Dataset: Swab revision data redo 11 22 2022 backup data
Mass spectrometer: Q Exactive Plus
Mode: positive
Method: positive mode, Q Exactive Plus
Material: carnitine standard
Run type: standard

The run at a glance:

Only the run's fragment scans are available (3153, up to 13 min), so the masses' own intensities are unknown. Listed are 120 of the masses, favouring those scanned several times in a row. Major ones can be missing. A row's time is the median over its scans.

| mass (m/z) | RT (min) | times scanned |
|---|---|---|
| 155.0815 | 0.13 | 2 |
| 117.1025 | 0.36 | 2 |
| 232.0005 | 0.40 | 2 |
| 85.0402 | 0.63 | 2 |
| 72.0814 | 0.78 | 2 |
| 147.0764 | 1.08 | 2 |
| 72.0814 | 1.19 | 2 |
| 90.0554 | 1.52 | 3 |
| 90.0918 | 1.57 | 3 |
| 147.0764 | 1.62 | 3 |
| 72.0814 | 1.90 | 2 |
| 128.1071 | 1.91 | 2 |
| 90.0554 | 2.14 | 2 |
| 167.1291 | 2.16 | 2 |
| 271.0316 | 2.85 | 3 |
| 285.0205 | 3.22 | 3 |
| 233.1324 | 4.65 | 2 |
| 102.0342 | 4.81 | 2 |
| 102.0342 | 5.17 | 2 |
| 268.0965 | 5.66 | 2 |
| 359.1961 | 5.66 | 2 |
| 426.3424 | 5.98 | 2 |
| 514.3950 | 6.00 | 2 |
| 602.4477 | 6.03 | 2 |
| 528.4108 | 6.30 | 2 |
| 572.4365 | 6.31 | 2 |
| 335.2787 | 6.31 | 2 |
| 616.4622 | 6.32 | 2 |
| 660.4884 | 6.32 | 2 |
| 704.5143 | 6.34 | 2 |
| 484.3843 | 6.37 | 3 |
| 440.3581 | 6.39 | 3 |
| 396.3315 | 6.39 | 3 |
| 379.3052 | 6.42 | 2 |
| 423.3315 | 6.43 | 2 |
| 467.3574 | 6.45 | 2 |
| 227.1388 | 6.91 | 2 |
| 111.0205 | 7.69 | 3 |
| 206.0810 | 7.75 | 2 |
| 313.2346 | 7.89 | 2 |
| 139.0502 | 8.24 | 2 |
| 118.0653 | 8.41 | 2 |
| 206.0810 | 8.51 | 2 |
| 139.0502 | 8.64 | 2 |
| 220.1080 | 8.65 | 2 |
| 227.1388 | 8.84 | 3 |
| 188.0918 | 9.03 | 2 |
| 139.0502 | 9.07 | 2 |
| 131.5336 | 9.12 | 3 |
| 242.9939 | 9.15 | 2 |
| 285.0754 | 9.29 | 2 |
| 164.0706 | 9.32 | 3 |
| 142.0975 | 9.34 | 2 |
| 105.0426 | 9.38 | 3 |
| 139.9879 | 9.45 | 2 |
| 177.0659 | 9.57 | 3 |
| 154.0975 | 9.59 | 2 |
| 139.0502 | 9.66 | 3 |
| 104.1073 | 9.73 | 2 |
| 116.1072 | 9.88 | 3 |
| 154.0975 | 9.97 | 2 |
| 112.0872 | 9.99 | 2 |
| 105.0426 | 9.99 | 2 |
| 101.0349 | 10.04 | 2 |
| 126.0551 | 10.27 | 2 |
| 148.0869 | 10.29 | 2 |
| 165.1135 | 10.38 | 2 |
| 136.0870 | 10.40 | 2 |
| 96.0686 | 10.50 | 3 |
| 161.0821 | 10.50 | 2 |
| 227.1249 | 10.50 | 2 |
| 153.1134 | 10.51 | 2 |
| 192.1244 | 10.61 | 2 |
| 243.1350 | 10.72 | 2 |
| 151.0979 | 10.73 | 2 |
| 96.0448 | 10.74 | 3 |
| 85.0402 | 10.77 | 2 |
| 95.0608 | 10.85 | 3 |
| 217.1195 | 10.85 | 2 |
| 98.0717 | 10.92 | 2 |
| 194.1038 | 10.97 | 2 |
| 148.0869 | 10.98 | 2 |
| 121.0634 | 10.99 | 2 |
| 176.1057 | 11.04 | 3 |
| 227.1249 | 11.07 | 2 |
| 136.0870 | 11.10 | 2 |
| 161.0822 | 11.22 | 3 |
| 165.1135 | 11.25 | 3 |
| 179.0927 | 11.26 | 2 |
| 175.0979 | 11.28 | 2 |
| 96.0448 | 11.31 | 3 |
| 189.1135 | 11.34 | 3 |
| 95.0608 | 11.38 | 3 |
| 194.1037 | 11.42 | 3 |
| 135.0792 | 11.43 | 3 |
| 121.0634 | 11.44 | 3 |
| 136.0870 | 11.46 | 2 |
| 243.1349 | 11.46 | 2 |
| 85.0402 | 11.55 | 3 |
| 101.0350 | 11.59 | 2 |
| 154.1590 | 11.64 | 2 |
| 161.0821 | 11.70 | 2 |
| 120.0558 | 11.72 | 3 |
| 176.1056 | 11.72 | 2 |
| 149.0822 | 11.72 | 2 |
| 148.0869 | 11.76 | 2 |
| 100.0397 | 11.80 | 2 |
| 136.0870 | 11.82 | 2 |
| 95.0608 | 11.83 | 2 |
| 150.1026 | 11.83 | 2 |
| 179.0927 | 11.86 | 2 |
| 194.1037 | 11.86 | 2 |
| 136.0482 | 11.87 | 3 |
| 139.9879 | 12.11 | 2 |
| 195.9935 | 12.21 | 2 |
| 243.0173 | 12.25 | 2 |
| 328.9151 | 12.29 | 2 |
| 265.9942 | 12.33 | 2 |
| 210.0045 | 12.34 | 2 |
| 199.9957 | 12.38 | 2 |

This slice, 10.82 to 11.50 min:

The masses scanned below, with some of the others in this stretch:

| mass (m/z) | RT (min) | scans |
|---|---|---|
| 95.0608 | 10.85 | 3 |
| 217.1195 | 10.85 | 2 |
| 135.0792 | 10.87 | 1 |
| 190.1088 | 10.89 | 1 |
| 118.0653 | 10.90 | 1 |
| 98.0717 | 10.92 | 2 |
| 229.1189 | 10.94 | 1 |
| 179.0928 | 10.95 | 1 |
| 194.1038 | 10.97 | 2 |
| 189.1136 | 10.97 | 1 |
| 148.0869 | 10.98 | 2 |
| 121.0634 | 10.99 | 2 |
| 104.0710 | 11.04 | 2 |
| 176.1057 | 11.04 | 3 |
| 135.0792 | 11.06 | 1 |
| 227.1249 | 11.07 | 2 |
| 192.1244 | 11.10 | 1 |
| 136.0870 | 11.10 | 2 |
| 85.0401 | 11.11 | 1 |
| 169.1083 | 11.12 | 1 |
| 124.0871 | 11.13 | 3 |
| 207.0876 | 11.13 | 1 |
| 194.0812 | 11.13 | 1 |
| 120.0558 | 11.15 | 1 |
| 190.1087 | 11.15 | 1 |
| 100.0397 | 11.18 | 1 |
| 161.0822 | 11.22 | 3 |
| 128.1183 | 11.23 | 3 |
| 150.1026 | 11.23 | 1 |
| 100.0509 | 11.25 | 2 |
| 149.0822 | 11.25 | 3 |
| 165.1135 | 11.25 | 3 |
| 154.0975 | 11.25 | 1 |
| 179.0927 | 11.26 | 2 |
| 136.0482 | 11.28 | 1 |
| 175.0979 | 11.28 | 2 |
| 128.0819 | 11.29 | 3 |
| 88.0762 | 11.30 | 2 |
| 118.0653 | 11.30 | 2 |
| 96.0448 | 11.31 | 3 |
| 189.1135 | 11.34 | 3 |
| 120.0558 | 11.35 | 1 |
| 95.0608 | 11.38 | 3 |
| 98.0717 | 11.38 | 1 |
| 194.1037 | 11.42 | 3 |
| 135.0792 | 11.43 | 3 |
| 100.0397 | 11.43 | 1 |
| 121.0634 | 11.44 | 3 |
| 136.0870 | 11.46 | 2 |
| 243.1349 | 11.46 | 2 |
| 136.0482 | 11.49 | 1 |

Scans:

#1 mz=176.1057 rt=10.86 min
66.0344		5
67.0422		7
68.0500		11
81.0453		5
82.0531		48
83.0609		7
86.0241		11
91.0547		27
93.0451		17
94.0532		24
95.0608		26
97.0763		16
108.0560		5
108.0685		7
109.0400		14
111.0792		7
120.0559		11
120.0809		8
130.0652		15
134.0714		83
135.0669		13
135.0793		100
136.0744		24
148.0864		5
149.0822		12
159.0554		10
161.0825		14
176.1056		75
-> Neutral losses: C2H6O to 130.0652. By mass alone: 161.0825 C8H9N4+, 148.0864 C8H10N3+, 134.0714 C7H8N3+, 130.0652 C9H8N+, 120.0809 C8H10N+, 120.0559 C6H6N3+, 91.0547 C7H7+, 68.0500 C4H6N+, 66.0344 C4H4N+. Commonly read as 91.0547 (benzyl or tropylium), though other structures fit.

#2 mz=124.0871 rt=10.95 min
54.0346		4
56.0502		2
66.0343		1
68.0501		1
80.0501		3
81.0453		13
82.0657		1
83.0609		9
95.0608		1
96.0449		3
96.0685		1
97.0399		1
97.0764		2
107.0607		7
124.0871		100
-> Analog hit: 5-methylcytosine | Cc1cnc(=O)[nH]c1N | [M+H]+ | delta -1.9793 | +CH2 -O. Formula C6H9N3, [M+H]+. The scaffold is a hypothesis.
Annotated peaks:
  m/z 54.0346 C3H4N+ (loss of C3H6N2)
  m/z 56.0502 C3H6N+ (loss of C3H4N2)
  m/z 66.0343 C4H4N+ (loss of C2H6N2)
  m/z 80.0501 C5H6N+ (loss of CH4N2)
  m/z 81.0453 C4H5N2+ (loss of C2H5N)
  m/z 83.0609 C4H7N2+ (loss of C2H3N)
  m/z 107.0607 C6H7N2+ (loss of NH3)
  m/z 124.0871 C6H10N3+ (precursor)

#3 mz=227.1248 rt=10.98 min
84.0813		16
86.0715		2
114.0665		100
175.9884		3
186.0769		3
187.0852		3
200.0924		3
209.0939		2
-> The ion at 114.0665 would be the monomer if this is a proton-bound dimer. By mass alone: 114.0665 C4H8N3O+. Candidate ion formulas, none certain: C8H15N6O2+, score 0.47.

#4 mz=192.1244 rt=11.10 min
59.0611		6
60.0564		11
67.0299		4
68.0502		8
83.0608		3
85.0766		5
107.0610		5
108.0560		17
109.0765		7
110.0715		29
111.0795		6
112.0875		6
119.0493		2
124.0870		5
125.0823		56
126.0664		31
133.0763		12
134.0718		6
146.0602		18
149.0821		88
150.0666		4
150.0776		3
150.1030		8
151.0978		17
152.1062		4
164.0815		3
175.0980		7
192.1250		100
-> The ion is C9H14N5+.
Annotated peaks:
  m/z 59.0611 C2H7N2+
  m/z 67.0299 C3H3N2+
  m/z 68.0502 C4H6N+
  m/z 85.0766 C4H9N2+
  m/z 107.0610 C6H7N2+ (loss of C3H7N3)
  m/z 108.0560 C5H6N3+ (loss of C4H8N2)
  m/z 109.0765 C6H9N2+ (loss of C3H5N3)
  m/z 110.0715 C5H8N3+ (loss of C4H6N2)
  m/z 112.0875 C5H10N3+ (loss of C4H4N2)
  m/z 124.0870 C6H10N3+ (loss of C3H4N2)
  m/z 125.0823 C5H9N4+ (loss of C4H5N)
  m/z 133.0763 C8H9N2+ (loss of CH5N3)
  m/z 134.0718 C7H8N3+ (loss of C2H6N2)
  m/z 149.0821 C7H9N4+ (loss of C2H5N)
  m/z 150.1030 C8H12N3+ (loss of CH2N2)
  m/z 151.0978 C7H11N4+ (loss of C2H3N)
  m/z 175.0980 C9H11N4+ (loss of NH3)
  m/z 192.1250 C9H14N5+ (precursor)

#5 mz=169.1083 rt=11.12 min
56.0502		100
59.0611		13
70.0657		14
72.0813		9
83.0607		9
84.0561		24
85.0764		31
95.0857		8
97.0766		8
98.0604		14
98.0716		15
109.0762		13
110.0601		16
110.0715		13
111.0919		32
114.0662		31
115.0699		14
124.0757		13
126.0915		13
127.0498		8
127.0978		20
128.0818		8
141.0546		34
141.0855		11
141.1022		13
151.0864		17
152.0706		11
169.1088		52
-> C7H13N4O+; most likely C7H12N4O as [M+H]+. No structure assigned.
Annotated peaks:
  m/z 56.0502 C3H6N+
  m/z 59.0611 C2H7N2+
  m/z 70.0657 C4H8N+ (loss of C3H5N3O)
  m/z 72.0813 C4H10N+ (loss of C3H3N3O)
  m/z 83.0607 C4H7N2+ (loss of C3H6N2O)
  m/z 84.0561 C3H6N3+ (loss of C4H7NO)
  m/z 85.0764 C4H9N2+ (loss of C3H4N2O)
  m/z 97.0766 C5H9N2+ (loss of C2H4N2O)
  m/z 98.0604 C5H8NO+ (loss of C2H5N3)
  m/z 98.0716 C4H8N3+ (loss of C3H5NO)
  m/z 109.0762 C6H9N2+ (loss of CH4N2O)
  m/z 110.0601 C6H8NO+ (loss of CH5N3)
  m/z 110.0715 C5H8N3+ (loss of C2H5NO)
  m/z 111.0919 C6H11N2+ (loss of CH2N2O)
  m/z 114.0662 C4H8N3O+ (loss of C3H5N)
  m/z 127.0978 C5H11N4+ (loss of C2H2O)
  m/z 128.0818 C5H10N3O+ (loss of C2H3N)
  m/z 169.1088 C7H13N4O+ (precursor)

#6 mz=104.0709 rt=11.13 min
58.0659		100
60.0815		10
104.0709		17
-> C4H10NO2+; most likely C4H9NO2 as [M+H]+. No structure assigned.
Annotated peaks:
  m/z 58.0659 C3H8N+ (loss of CH2O2)
  m/z 60.0815 C3H10N+ (loss of CO2)
  m/z 104.0709 C4H10NO2+ (precursor)
Ranked candidates for C4H9NO2 [M+H]+:
  3-amino-1-hydroxybutan-2-one, CC(N)C(=O)CO 19%
  N-Ethylglycine, CCNCC(=O)O 9%
  2-(dimethylamino)-2-hydroxyacetaldehyde, CN(C)C(O)C=O 9%
  Dimethylglycine, CN(C)CC(=O)O 7%
  something else 56%

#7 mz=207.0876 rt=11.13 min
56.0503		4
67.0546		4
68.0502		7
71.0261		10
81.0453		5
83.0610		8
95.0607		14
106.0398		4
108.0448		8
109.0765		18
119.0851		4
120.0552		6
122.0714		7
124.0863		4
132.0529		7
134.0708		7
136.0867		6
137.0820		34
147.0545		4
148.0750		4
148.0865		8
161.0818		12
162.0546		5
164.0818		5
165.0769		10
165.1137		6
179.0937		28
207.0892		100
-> The ion is C9H11N4O2+.
Annotated peaks:
  m/z 56.0503 C3H6N+
  m/z 67.0546 C5H7+
  m/z 68.0502 C4H6N+
  m/z 81.0453 C4H5N2+
  m/z 83.0610 C4H7N2+
  m/z 95.0607 C5H7N2+
  m/z 106.0398 C5H4N3+
  m/z 108.0448 C6H6NO+ (loss of C3H5N3O)
  m/z 109.0765 C6H9N2+ (loss of C3H2N2O2)
  m/z 120.0552 C6H6N3+ (loss of C3H5NO2)
  m/z 122.0714 C6H8N3+ (loss of C3H3NO2)
  m/z 124.0863 C6H10N3+ (loss of C3HNO2)
  m/z 134.0708 C7H8N3+ (loss of C2H3NO2)
  m/z 136.0867 C7H10N3+ (loss of C2HNO2)
  m/z 137.0820 C6H9N4+ (loss of C3H2O2)
  m/z 148.0865 C8H10N3+ (loss of CHNO2)
  m/z 161.0818 C8H9N4+ (loss of CH2O2)
  m/z 164.0818 C8H10N3O+ (loss of HNCO)
  m/z 165.0769 C7H9N4O+ (loss of C2H2O)
  m/z 179.0937 C8H11N4O+ (loss of CO)
  m/z 207.0892 C9H11N4O2+ (precursor)

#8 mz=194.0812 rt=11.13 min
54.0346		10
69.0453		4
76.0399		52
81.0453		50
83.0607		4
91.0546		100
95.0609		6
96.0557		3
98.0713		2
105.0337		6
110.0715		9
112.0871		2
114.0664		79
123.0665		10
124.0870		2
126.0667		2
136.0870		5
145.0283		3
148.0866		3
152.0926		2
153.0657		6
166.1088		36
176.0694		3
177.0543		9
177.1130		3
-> [M+H]+ of C10H11NO3, probably Phenylacetylglycine, O=C(O)CNC(=O)Cc1ccccc1.

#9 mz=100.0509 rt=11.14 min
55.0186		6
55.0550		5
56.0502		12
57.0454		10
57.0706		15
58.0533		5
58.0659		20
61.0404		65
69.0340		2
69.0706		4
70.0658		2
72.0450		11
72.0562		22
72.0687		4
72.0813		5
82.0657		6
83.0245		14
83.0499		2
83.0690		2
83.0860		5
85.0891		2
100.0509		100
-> Ion formula probably C3H6N3O+. The call may need more than this one scan.
Annotated peaks:
  m/z 57.0454 C2H5N2+ (loss of HNCO)
  m/z 83.0245 C3H3N2O+ (loss of NH3)
  m/z 100.0509 C3H6N3O+ (precursor)

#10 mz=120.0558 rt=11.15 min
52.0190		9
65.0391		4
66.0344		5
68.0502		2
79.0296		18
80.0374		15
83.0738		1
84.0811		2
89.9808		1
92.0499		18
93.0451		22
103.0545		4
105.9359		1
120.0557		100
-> The ion is C6H6N3+.
Annotated peaks:
  m/z 52.0190 C3H2N+ (loss of C3H4N2)
  m/z 65.0391 C5H5+ (loss of CHN3)
  m/z 66.0344 C4H4N+ (loss of C2H2N2)
  m/z 79.0296 C4H3N2+ (loss of C2H3N)
  m/z 80.0374 C4H4N2+•
  m/z 93.0451 C5H5N2+ (loss of HCN)
  m/z 120.0557 C6H6N3+ (precursor)

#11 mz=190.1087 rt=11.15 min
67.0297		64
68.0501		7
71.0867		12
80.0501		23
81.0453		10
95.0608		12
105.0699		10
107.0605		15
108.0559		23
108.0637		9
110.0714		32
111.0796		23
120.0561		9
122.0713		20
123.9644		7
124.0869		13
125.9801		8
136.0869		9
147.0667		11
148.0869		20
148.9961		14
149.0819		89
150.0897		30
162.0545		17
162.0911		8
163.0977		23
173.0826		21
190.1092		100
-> The ion is C9H12N5+. This ion alone may not settle the call.
Annotated peaks:
  m/z 67.0297 C3H3N2+
  m/z 68.0501 C4H6N+
  m/z 80.0501 C5H6N+
  m/z 81.0453 C4H5N2+
  m/z 95.0608 C5H7N2+ (loss of C4H5N3)
  m/z 107.0605 C6H7N2+ (loss of C3H5N3)
  m/z 108.0559 C5H6N3+ (loss of C4H6N2)
  m/z 110.0714 C5H8N3+ (loss of C4H4N2)
  m/z 120.0561 C6H6N3+ (loss of C3H6N2)
  m/z 122.0713 C6H8N3+ (loss of C3H4N2)
  m/z 124.0869 C6H10N3+ (loss of C3H2N2)
  m/z 136.0869 C7H10N3+ (loss of C2H2N2)
  m/z 147.0667 C7H7N4+ (loss of C2H5N)
  m/z 148.0869 C8H10N3+ (loss of CH2N2)
  m/z 149.0819 C7H9N4+ (loss of C2H3N)
  m/z 150.0897 C7H10N4+•
  m/z 163.0977 C8H11N4+ (loss of HCN)
  m/z 173.0826 C9H9N4+ (loss of NH3)
  m/z 190.1092 C9H12N5+ (precursor)

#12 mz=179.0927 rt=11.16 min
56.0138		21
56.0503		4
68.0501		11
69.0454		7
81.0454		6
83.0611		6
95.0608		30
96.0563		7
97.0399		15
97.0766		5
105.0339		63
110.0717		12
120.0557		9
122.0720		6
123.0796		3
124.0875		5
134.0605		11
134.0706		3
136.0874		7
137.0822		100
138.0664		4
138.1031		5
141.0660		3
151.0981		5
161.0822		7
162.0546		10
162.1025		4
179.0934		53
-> The ion is C8H11N4O+.
Annotated peaks:
  m/z 56.0138 C2H2NO+
  m/z 56.0503 C3H6N+
  m/z 68.0501 C4H6N+
  m/z 69.0454 C3H5N2+
  m/z 81.0454 C4H5N2+ (loss of C4H6N2O)
  m/z 83.0611 C4H7N2+ (loss of C4H4N2O)
  m/z 95.0608 C5H7N2+ (loss of C3H4N2O)
  m/z 96.0563 C4H6N3+ (loss of C4H5NO)
  m/z 97.0399 C4H5N2O+ (loss of C4H6N2)
  m/z 97.0766 C5H9N2+ (loss of C3H2N2O)
  m/z 110.0717 C5H8N3+ (loss of C3H3NO)
  m/z 120.0557 C6H6N3+ (loss of C2H5NO)
  m/z 122.0720 C6H8N3+ (loss of C2H3NO)
  m/z 124.0875 C6H10N3+ (loss of C2HNO)
  m/z 136.0874 C7H10N3+ (loss of HNCO)
  m/z 137.0822 C6H9N4+ (loss of C2H2O)
  m/z 138.0664 C6H8N3O+ (loss of C2H3N)
  m/z 151.0981 C7H11N4+ (loss of CO)
  m/z 161.0822 C8H9N4+ (loss of H2O)
  m/z 179.0934 C8H11N4O+ (precursor)

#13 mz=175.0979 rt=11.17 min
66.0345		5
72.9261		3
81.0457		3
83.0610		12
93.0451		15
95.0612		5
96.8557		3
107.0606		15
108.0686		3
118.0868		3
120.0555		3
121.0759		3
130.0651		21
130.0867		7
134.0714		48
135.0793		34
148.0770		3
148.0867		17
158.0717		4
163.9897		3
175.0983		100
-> The ion is C9H11N4+.
Annotated peaks:
  m/z 66.0345 C4H4N+
  m/z 81.0457 C4H5N2+ (loss of C5H6N2)
  m/z 83.0610 C4H7N2+ (loss of C5H4N2)
  m/z 93.0451 C5H5N2+ (loss of C4H6N2)
  m/z 95.0612 C5H7N2+ (loss of C4H4N2)
  m/z 107.0606 C6H7N2+ (loss of C3H4N2)
  m/z 120.0555 C6H6N3+ (loss of C3H5N)
  m/z 121.0759 C7H9N2+ (loss of C2H2N2)
  m/z 134.0714 C7H8N3+ (loss of C2H3N)
  m/z 135.0793 C7H9N3+•
  m/z 148.0867 C8H10N3+ (loss of HCN)
  m/z 158.0717 C9H8N3+ (loss of NH3)
  m/z 175.0983 C9H11N4+ (precursor)

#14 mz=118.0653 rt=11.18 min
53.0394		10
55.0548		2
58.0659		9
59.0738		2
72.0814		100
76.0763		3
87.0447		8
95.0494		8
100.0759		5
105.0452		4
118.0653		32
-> The ion is C8H8N+. Much of the strong signal is not assigned to this ion.

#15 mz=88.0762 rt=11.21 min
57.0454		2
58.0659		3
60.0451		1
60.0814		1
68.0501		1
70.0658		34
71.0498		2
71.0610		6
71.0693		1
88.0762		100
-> C4H10NO+; most likely C4H9NO as [M+H]+. No structure assigned.
Annotated peaks:
  m/z 58.0659 C3H8N+ (loss of CH2O)
  m/z 70.0658 C4H8N+ (loss of H2O)
  m/z 71.0498 C4H7O+ (loss of NH3)
  m/z 88.0762 C4H10NO+ (precursor)
Ranked candidates for C4H9NO [M+H]+:
  2-methylazetidin-2-ol, CC1(O)CCN1 7%
  3-aminobut-3-en-2-ol, C=C(N)C(C)O 5%
  1-imino-2-methylpropan-2-ol, CC(C)(O)C=N 3%
  something else 85%

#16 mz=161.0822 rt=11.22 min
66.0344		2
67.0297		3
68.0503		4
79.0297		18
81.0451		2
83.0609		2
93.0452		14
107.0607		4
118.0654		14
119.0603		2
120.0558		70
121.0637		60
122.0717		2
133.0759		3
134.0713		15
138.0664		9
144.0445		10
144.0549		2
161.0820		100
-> The ion is C8H9N4+.
Annotated peaks:
  m/z 68.0503 C4H6N+ (loss of C4H3N3)
  m/z 79.0297 C4H3N2+ (loss of C4H6N2)
  m/z 93.0452 C5H5N2+ (loss of C3H4N2)
  m/z 107.0607 C6H7N2+ (loss of C2H2N2)
  m/z 120.0558 C6H6N3+ (loss of C2H3N)
  m/z 121.0637 C6H7N3+•
  m/z 134.0713 C7H8N3+ (loss of HCN)
  m/z 161.0820 C8H9N4+ (precursor)

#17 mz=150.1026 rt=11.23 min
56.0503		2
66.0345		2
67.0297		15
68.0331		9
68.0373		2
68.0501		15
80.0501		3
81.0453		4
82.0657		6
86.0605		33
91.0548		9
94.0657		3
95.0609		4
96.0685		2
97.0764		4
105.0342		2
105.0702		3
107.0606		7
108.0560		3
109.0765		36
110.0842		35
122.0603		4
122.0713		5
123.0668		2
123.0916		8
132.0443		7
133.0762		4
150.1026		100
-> The ion is C8H12N3+.
Annotated peaks:
  m/z 56.0503 C3H6N+ (loss of C5H6N2)
  m/z 66.0345 C4H4N+ (loss of C4H8N2)
  m/z 67.0297 C3H3N2+ (loss of C5H9N)
  m/z 68.0501 C4H6N+ (loss of C4H6N2)
  m/z 80.0501 C5H6N+ (loss of C3H6N2)
  m/z 81.0453 C4H5N2+ (loss of C4H7N)
  m/z 82.0657 C5H8N+ (loss of C3H4N2)
  m/z 91.0548 C7H7+ (loss of CH5N3)
  m/z 94.0657 C6H8N+ (loss of C2H4N2)
  m/z 95.0609 C5H7N2+ (loss of C3H5N)
  m/z 97.0764 C5H9N2+ (loss of C3H3N)
  m/z 107.0606 C6H7N2+ (loss of C2H5N)
  m/z 108.0560 C5H6N3+ (loss of C3H6)
  m/z 109.0765 C6H9N2+ (loss of C2H3N)
  m/z 122.0713 C6H8N3+ (loss of C2H4)
  m/z 123.0916 C7H11N2+ (loss of HCN)
  m/z 133.0762 C8H9N2+ (loss of NH3)
  m/z 150.1026 C8H12N3+ (precursor)

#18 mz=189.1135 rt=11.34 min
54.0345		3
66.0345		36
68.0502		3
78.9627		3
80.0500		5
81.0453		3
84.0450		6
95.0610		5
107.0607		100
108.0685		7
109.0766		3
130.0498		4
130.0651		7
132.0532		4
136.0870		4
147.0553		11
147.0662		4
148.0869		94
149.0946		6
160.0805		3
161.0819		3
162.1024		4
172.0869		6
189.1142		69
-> The ion is C10H13N4+.
Annotated peaks:
  m/z 66.0345 C4H4N+
  m/z 80.0500 C5H6N+
  m/z 95.0610 C5H7N2+ (loss of C5H6N2)
  m/z 107.0607 C6H7N2+ (loss of C4H6N2)
  m/z 130.0651 C9H8N+ (loss of CH5N3)
  m/z 147.0662 C7H7N4+ (loss of C3H6)
  m/z 148.0869 C8H10N3+ (loss of C2H3N)
  m/z 162.1024 C9H12N3+ (loss of HCN)
  m/z 172.0869 C10H10N3+ (loss of NH3)
  m/z 189.1142 C10H13N4+ (precursor)

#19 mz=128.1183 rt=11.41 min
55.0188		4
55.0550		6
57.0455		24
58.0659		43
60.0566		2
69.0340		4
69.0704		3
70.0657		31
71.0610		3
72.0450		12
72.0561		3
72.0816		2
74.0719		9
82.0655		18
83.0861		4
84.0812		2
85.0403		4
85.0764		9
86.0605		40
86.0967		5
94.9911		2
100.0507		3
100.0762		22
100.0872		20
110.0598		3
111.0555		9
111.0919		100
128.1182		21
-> C6H14N3+; most likely C6H13N3 as [M+H]+. No structure assigned.
Annotated peaks:
  m/z 55.0550 C4H7+ (loss of C2H7N3)
  m/z 57.0455 C2H5N2+ (loss of C4H9N)
  m/z 58.0659 C3H8N+ (loss of C3H6N2)
  m/z 70.0657 C4H8N+ (loss of C2H6N2)
  m/z 82.0655 C5H8N+ (loss of CH6N2)
  m/z 85.0764 C4H9N2+ (loss of C2H5N)
  m/z 86.0967 C5H12N+ (loss of CH2N2)
  m/z 100.0872 C4H10N3+ (loss of C2H4)
  m/z 111.0919 C6H11N2+ (loss of NH3)
  m/z 128.1182 C6H14N3+ (precursor)

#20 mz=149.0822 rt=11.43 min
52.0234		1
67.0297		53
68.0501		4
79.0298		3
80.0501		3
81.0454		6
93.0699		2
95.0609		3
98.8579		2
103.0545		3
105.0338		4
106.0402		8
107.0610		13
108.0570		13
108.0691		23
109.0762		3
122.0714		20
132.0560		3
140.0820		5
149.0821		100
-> The ion is C7H9N4+.
Annotated peaks:
  m/z 67.0297 C3H3N2+ (loss of C4H6N2)
  m/z 68.0501 C4H6N+ (loss of C3H3N3)
  m/z 79.0298 C4H3N2+ (loss of C3H6N2)
  m/z 80.0501 C5H6N+ (loss of C2H3N3)
  m/z 81.0454 C4H5N2+ (loss of C3H4N2)
  m/z 95.0609 C5H7N2+ (loss of C2H2N2)
  m/z 106.0402 C5H4N3+ (loss of C2H5N)
  m/z 107.0610 C6H7N2+ (loss of CH2N2)
  m/z 108.0691 C6H8N2+•
  m/z 109.0762 C6H9N2+ (loss of CN2)
  m/z 122.0714 C6H8N3+ (loss of HCN)
  m/z 132.0560 C7H6N3+ (loss of NH3)
  m/z 149.0821 C7H9N4+ (precursor)

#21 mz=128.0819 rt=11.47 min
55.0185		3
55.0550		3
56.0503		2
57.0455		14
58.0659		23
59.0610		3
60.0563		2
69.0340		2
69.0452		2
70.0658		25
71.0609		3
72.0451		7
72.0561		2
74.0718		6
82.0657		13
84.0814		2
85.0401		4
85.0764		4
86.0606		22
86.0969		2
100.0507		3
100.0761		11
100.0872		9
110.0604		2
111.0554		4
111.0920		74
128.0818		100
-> C5H10N3O+; most likely C5H9N3O as [M+H]+. No structure assigned.

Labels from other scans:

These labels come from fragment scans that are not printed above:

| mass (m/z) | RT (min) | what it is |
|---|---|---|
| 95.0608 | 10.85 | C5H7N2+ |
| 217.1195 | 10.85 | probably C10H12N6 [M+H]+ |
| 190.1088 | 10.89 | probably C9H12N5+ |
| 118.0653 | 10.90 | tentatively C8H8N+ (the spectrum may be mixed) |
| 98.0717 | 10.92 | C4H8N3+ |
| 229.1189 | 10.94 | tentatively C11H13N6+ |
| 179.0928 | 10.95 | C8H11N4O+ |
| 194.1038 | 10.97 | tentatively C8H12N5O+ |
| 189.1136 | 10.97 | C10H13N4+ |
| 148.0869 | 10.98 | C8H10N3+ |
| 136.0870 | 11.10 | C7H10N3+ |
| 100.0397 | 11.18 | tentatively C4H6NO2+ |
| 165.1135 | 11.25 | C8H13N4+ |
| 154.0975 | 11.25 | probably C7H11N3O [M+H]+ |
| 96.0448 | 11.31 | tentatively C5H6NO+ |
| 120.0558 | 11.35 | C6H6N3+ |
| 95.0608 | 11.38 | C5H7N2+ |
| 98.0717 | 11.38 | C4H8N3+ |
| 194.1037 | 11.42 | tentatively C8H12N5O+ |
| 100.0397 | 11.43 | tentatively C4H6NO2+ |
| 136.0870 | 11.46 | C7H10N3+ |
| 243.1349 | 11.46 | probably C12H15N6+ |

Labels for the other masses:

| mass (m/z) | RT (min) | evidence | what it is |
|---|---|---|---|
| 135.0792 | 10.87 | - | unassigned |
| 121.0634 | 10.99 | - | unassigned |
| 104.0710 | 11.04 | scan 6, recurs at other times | probably C4H9NO2 [M+H]+ (perhaps background, or a peak's tail) |
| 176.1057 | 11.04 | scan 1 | unassigned |
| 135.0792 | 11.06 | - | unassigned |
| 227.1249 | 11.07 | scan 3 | unassigned |
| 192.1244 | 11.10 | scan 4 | C9H14N5+ |
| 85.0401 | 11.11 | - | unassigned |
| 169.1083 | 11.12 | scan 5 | probably C7H12N4O [M+H]+ |
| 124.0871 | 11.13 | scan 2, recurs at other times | probably C6H9N3 [M+H]+ (perhaps background, or a peak's tail) |
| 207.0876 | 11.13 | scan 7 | C9H11N4O2+ |
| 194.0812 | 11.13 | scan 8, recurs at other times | likely Phenylacetylglycine, C10H11NO3 [M+H]+ (perhaps background, or a peak's tail) |
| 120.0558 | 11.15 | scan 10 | C6H6N3+ |
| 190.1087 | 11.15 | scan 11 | probably C9H12N5+ |
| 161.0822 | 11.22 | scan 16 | C8H9N4+ |
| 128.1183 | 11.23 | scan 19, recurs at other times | probably C6H13N3 [M+H]+ (perhaps background, or a peak's tail) |
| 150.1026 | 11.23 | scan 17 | C8H12N3+ |
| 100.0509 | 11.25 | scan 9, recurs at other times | tentatively C3H6N3O+ (perhaps background, or a peak's tail) |
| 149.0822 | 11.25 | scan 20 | C7H9N4+ |
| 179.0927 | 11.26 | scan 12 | C8H11N4O+ |
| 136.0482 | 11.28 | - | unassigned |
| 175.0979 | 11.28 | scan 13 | C9H11N4+ |
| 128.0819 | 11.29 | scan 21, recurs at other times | probably C5H9N3O [M+H]+ (perhaps background, or a peak's tail) |
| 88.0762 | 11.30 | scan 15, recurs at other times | probably C4H9NO [M+H]+ (perhaps background, or a peak's tail) |
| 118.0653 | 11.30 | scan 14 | probably C8H8N+ (the spectrum may be mixed) |
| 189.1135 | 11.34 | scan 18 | C10H13N4+ |
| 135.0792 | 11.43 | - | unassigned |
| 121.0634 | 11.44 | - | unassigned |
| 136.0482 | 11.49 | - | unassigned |